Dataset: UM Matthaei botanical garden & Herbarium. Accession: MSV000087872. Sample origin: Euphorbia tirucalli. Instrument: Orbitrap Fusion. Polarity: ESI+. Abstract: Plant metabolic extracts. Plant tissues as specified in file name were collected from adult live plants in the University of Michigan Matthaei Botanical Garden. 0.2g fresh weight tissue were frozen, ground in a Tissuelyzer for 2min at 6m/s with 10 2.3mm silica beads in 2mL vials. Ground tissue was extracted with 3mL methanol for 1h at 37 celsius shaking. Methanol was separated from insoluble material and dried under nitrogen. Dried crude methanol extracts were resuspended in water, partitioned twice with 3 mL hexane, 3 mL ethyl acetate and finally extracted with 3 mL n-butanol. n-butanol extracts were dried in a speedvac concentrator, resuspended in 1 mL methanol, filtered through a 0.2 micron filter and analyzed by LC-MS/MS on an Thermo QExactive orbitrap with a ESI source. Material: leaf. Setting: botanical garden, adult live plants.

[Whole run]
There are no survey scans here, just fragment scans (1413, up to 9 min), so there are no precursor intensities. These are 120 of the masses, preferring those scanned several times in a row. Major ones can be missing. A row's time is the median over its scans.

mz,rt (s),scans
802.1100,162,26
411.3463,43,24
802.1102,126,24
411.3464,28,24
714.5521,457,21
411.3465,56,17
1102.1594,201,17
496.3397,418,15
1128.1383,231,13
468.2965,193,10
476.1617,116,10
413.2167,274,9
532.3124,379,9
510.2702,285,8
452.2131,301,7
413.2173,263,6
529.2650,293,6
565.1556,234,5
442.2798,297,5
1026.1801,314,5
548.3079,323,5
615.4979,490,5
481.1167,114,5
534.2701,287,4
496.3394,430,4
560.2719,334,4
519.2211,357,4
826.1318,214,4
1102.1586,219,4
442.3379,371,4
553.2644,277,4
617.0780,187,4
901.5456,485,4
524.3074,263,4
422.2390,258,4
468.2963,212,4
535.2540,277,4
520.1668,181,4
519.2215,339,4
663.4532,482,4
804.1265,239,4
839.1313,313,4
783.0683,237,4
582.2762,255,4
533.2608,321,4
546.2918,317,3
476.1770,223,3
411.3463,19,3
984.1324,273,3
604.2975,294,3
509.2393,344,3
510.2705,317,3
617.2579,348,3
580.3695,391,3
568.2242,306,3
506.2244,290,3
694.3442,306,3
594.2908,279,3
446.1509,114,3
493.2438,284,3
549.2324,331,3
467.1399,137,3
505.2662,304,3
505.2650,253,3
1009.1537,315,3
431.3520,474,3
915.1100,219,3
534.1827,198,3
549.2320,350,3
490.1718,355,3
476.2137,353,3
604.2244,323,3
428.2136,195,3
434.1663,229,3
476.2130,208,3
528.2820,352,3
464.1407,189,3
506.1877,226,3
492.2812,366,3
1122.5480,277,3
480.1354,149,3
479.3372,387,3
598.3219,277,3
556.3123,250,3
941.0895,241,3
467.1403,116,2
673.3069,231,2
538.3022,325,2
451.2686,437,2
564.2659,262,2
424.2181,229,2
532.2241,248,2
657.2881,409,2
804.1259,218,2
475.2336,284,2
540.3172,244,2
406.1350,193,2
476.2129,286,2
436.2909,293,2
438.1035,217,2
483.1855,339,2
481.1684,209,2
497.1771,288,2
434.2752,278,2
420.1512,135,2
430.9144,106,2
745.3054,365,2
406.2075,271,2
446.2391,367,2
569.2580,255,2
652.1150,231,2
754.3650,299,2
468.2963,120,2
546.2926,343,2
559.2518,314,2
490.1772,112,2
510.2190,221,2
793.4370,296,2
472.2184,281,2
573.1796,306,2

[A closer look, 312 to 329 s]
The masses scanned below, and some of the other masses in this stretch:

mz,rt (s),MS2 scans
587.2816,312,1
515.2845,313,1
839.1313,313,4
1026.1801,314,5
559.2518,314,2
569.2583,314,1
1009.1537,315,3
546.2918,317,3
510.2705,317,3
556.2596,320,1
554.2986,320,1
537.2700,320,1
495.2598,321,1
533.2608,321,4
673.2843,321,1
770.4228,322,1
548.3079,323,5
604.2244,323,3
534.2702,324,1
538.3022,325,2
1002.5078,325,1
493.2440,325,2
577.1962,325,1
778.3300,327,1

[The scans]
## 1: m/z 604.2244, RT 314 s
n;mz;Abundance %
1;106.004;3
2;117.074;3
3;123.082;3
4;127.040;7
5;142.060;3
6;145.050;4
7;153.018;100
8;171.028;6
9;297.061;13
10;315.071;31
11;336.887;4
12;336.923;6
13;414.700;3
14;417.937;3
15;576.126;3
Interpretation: Ion formula probably C26H38NO15+. Confidence 0.73.
Fragment ions:
  145.050 = C6H9O4+
  153.018 = C7H5O4+
  297.061 = C13H13O8+
  315.071 = C13H15O9+

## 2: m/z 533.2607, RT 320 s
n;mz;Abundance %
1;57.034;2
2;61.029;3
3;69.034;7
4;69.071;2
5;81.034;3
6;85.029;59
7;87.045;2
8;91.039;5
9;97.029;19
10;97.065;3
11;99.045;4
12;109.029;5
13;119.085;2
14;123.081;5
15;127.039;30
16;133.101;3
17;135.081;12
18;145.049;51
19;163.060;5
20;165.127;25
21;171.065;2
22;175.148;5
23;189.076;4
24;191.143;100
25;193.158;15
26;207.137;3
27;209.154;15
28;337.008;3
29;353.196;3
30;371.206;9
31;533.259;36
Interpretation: Composition C25H41O12+; not identified further. Confidence 0.98.
Fragment ions:
  69.034 = C4H5O+
  85.029 = C4H5O2+
  91.039 = C3H7O3+
  97.029 = C5H5O2+
  99.045 = C5H7O2+
  109.029 = C6H5O2+
  123.081 = C8H11O+
  135.081 = C9H11O+
  145.049 = C6H9O4+
  163.060 = C6H11O5+
  165.127 = C11H17O+
  175.148 = C13H19+
  191.143 = C13H19O+
  193.158 = C13H21O+
  209.154 = C13H21O2+
  371.206 = C19H31O7+
  533.259 = precursor

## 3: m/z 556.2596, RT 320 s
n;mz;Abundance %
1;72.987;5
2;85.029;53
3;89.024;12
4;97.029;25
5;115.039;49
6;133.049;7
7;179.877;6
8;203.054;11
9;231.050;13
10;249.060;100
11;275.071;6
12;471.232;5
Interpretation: Ion formula probably C23H42NO14+. Confidence 0.74.
Fragment ions:
  85.029 = C4H5O2+
  89.024 = C3H5O3+
  97.029 = C5H5O2+
  115.039 = C5H7O3+
  133.049 = C5H9O4+
  231.050 = C9H11O7+
  249.060 = C9H13O8+
  275.071 = C18H11O3+

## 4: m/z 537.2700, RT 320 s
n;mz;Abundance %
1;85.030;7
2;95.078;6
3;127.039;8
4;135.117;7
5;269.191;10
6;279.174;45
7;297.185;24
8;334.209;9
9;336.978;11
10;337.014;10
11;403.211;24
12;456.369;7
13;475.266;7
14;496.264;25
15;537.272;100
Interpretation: Ion formula probably C28H41O10+.

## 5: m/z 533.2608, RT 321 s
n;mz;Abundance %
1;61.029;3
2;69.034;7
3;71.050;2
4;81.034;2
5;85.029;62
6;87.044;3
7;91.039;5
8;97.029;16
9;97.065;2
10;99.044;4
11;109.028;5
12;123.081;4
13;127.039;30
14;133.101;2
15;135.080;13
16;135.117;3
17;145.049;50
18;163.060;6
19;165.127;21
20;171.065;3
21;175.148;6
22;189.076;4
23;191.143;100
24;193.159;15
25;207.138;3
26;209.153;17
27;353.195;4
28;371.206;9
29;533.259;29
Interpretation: Composition C25H41O12+; not identified further. Confidence 0.98.
Fragment ions:
  69.034 = C4H5O+
  85.029 = C4H5O2+
  91.039 = C3H7O3+
  97.029 = C5H5O2+
  99.044 = C5H7O2+
  109.028 = C6H5O2+
  123.081 = C8H11O+
  135.080 = C9H11O+
  145.049 = C6H9O4+
  163.060 = C6H11O5+
  165.127 = C11H17O+
  175.148 = C13H19+
  189.076 = C8H13O5+
  191.143 = C13H19O+
  193.159 = C13H21O+
  209.153 = C13H21O2+
  353.195 = C19H29O6+
  371.206 = C19H31O7+
  533.259 = precursor

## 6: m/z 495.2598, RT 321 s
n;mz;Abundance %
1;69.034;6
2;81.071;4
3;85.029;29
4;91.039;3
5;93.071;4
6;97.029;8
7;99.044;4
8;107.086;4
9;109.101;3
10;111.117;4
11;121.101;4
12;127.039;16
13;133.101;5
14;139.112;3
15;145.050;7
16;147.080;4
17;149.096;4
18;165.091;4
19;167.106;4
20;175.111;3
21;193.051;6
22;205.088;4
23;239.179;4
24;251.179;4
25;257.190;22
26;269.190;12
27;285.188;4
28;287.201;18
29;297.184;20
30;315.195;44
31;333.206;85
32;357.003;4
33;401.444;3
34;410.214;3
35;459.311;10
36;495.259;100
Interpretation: Likely formula C26H38O9 ([M+H]+, ion C26H39O9+). Confidence 0.75.
Fragment ions:
  69.034 = C4H5O+
  81.071 = C6H9+
  85.029 = C4H5O2+
  93.071 = C7H9+
  97.029 = C5H5O2+
  99.044 = C5H7O2+
  107.086 = C8H11+
  111.117 = C8H15+
  121.101 = C9H13+
  133.101 = C10H13+
  139.112 = C9H15O+
  145.050 = C6H9O4+
  149.096 = C10H13O+
  165.091 = C10H13O2+
  167.106 = C10H15O2+
  193.051 = C10H9O4+
  239.179 = C18H23+
  251.179 = C19H23+
  257.190 = C18H25O+
  269.190 = C19H25O+
  287.201 = C19H27O2+
  315.195 = C20H27O3+
  333.206 = C20H29O4+
  495.259 = precursor

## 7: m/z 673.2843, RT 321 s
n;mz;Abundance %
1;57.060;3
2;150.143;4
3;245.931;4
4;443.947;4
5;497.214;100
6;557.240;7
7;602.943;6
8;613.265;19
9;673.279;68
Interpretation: Losses from the precursor: C2H4O2 to 613.265. Tentative formulas, best first: C33H46NaO13+, score 0.14.

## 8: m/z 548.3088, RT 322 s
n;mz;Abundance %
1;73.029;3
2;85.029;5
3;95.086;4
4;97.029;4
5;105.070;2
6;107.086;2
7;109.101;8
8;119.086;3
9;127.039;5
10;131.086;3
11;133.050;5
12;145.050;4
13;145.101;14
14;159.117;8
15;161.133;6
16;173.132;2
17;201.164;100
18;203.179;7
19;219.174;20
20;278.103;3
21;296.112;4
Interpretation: Likely formula C26H42O11 ([M+NH4]+, ion C26H46NO11+). Confidence 0.97.
Fragment ions:
  85.029 = C4H5O2+
  95.086 = C7H11+
  109.101 = C8H13+
  133.050 = C5H9O4+
  145.101 = C11H13+
  159.117 = C12H15+
  161.133 = C12H17+
  201.164 = C15H21+
  203.179 = C15H23+
  219.174 = C15H23O+

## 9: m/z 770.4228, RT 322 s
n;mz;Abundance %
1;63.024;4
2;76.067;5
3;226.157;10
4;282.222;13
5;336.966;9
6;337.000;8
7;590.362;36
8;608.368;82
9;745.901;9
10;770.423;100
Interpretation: Losses from the precursor: C6H10O5 to 608.368, C6H12O6 to 590.362. Low-mass fragments fit 63.024 C5H3+.

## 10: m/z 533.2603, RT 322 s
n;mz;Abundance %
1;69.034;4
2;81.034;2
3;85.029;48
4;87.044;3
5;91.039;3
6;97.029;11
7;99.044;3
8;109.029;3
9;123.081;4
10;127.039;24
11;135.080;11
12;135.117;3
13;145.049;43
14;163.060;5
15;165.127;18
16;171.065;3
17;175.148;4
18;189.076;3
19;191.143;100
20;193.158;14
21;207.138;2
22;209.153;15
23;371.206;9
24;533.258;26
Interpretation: Composition C25H41O12+; not identified further. Confidence 0.98.
Fragment ions:
  69.034 = C4H5O+
  85.029 = C4H5O2+
  97.029 = C5H5O2+
  135.080 = C9H11O+
  145.049 = C6H9O4+
  163.060 = C6H11O5+
  165.127 = C11H17O+
  191.143 = C13H19O+
  193.158 = C13H21O+
  209.153 = C13H21O2+
  371.206 = C19H31O7+
  533.258 = precursor

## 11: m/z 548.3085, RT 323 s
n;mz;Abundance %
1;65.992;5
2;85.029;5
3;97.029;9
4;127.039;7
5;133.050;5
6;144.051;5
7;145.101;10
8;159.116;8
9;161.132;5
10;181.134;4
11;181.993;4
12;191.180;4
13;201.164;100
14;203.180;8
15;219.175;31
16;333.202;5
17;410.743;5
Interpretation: Likely formula C26H42O11 ([M+NH4]+, ion C26H46NO11+). Confidence 0.95. Class: Prenol lipids.
Fragment ions:
  85.029 = C4H5O2+
  97.029 = C5H5O2+
  133.050 = C5H9O4+
  145.101 = C11H13+
  159.116 = C12H15+
  161.132 = C12H17+
  181.993 = C3H4NO8+
  191.180 = C14H23+
  201.164 = C15H21+
  203.180 = C15H23+
  219.175 = C15H23O+

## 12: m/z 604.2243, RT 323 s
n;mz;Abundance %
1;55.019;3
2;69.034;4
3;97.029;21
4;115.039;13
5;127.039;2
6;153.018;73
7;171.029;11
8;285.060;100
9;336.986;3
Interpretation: Ion formula probably C26H38NO15+. Another ion of the same compound would help confirm this. Confidence 0.87.
Fragment ions:
  69.034 = C4H5O+
  97.029 = C5H5O2+
  115.039 = C5H7O3+
  153.018 = C7H5O4+
  171.029 = C7H7O5+
  285.060 = C12H13O8+

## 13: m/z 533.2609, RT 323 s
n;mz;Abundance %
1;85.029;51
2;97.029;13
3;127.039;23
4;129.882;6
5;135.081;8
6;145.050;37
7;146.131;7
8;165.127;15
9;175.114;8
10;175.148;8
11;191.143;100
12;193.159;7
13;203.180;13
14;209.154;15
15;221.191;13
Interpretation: Composition C25H41O12+; not identified further. Confidence 0.98.
Fragment ions:
  85.029 = C4H5O2+
  97.029 = C5H5O2+
  135.081 = C9H11O+
  145.050 = C6H9O4+
  165.127 = C11H17O+
  175.148 = C13H19+
  191.143 = C13H19O+
  193.159 = C13H21O+
  203.180 = C15H23+
  209.154 = C13H21O2+
  221.191 = C15H25O+

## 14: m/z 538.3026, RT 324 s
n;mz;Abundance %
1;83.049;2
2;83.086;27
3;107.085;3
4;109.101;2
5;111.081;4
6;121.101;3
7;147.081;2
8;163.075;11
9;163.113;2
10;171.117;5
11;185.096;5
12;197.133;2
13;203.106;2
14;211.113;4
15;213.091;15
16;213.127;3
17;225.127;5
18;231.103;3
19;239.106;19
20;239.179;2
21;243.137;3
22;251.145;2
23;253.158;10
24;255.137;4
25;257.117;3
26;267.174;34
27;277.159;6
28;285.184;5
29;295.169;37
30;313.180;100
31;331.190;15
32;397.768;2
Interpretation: Likely formula C28H40O9 ([M+NH4]+, ion C28H44NO9+). Confidence 0.99. Class: Prenol lipids.
Fragment ions:
  83.086 = C6H11+
  163.075 = C10H11O2+
  171.117 = C13H15+
  185.096 = C13H13O+
  213.091 = C14H13O2+
  225.127 = C16H17O+
  239.106 = C16H15O2+
  253.158 = C18H21O+
  267.174 = C19H23O+
  277.159 = C20H21O+
  285.184 = C19H25O2+
  295.169 = C20H23O2+
  313.180 = C20H25O3+
  331.190 = C20H27O4+

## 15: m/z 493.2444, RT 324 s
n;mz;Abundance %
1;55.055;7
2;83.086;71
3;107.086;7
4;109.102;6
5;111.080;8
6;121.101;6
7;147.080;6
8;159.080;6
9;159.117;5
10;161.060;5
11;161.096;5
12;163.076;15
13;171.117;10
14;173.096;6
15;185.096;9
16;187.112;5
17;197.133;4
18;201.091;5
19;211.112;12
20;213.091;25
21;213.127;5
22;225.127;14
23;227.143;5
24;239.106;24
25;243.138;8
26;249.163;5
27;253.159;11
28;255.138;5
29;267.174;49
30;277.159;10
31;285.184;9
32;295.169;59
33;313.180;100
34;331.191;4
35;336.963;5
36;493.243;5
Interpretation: Likely formula C26H36O9 ([M+H]+, ion C26H37O9+). Confidence 0.85.
Fragment ions:
  55.055 = C4H7+
  83.086 = C6H11+
  107.086 = C8H11+
  109.102 = C8H13+
  111.080 = C7H11O+
  121.101 = C9H13+
  147.080 = C10H11O+
  159.080 = C11H11O+
  159.117 = C12H15+
  161.060 = C10H9O2+
  161.096 = C11H13O+
  163.076 = C10H11O2+
  171.117 = C13H15+
  173.096 = C12H13O+
  187.112 = C13H15O+
  197.133 = C15H17+
  201.091 = C13H13O2+
  211.112 = C15H15O+
  213.091 = C14H13O2+
  225.127 = C16H17O+
  227.143 = C16H19O+
  239.106 = C16H15O2+
  243.138 = C16H19O2+
  253.159 = C18H21O+
  255.138 = C17H19O2+
  267.174 = C19H23O+
  285.184 = C19H25O2+
  295.169 = C20H23O2+
  313.180 = C20H25O3+
  331.191 = C20H27O4+
  493.243 = precursor

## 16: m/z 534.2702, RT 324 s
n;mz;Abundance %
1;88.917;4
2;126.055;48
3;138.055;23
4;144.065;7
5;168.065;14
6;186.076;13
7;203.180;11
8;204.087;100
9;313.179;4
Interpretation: Likely formula C28H39NO9 ([M+H]+, ion C28H40NO9+). Confidence 0.73. Class: Organooxygen compounds.
Fragment ions:
  126.055 = C6H8NO2+
  138.055 = C7H8NO2+
  144.065 = C6H10NO3+
  168.065 = C8H10NO3+
  186.076 = C8H12NO4+
  203.180 = C15H23+
  204.087 = C8H14NO5+

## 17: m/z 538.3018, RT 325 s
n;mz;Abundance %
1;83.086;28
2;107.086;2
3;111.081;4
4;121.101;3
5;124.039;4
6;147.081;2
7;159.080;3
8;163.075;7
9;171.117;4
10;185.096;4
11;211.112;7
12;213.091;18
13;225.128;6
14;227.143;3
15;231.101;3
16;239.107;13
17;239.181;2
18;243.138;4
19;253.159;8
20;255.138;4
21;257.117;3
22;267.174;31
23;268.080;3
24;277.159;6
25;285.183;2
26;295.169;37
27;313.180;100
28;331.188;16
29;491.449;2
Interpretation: Likely formula C28H40O9 ([M+NH4]+, ion C28H44NO9+). Confidence 0.99. Class: Prenol lipids.
Fragment ions:
  83.086 = C6H11+
  163.075 = C10H11O2+
  171.117 = C13H15+
  211.112 = C15H15O+
  213.091 = C14H13O2+
  225.128 = C16H17O+
  239.107 = C16H15O2+
  253.159 = C18H21O+
  255.138 = C17H19O2+
  267.174 = C19H23O+
  277.159 = C20H21O+
  295.169 = C20H23O2+
  313.180 = C20H25O3+

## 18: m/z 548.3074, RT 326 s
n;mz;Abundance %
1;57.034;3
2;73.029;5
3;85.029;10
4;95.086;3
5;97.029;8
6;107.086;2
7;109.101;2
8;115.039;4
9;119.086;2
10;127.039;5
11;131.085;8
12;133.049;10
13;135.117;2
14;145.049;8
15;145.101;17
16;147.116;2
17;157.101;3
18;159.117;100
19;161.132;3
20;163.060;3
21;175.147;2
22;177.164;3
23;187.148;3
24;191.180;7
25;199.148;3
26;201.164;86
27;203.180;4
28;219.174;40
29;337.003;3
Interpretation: Likely formula C26H42O11 ([M+NH4]+, ion C26H46NO11+). Confidence 0.95. Class: Prenol lipids.
Fragment ions:
  73.029 = C3H5O2+
  85.029 = C4H5O2+
  97.029 = C5H5O2+
  131.085 = C10H11+
  133.049 = C5H9O4+
  145.049 = C6H9O4+
  145.101 = C11H13+
  159.117 = C12H15+
  191.180 = C14H23+
  201.164 = C15H21+
  219.174 = C15H23O+

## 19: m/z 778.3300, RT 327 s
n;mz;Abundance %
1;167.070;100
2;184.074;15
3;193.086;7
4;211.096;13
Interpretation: Likely formula C38H48O16 ([M+NH4]+, ion C38H52NO16+). Another ion of the same compound would help confirm this. Confidence 0.71.
Fragment ions:
  167.070 = C9H11O3+
  193.086 = C11H13O3+
  211.096 = C11H15O4+

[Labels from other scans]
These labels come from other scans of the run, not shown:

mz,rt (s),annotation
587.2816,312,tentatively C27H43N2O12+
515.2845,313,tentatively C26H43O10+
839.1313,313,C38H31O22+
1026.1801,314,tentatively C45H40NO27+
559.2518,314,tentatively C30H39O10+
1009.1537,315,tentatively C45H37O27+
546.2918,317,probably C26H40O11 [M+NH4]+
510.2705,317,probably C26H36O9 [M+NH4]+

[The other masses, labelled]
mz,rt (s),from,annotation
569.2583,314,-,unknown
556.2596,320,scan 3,tentatively C23H42NO14+
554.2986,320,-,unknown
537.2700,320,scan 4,tentatively C28H41O10+
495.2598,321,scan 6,probably C26H38O9 [M+H]+
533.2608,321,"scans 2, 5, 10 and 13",C25H41O12+
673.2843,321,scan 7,unknown
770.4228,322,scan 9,unknown
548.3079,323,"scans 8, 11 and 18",probably C26H42O11 [M+NH4]+
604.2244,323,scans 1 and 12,tentatively C26H38NO15+
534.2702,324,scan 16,probably C28H39NO9 [M+H]+
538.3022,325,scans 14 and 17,probably C28H40O9 [M+NH4]+
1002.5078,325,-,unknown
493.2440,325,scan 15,probably C26H36O9 [M+H]+
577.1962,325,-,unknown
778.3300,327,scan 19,probably C38H48O16 [M+NH4]+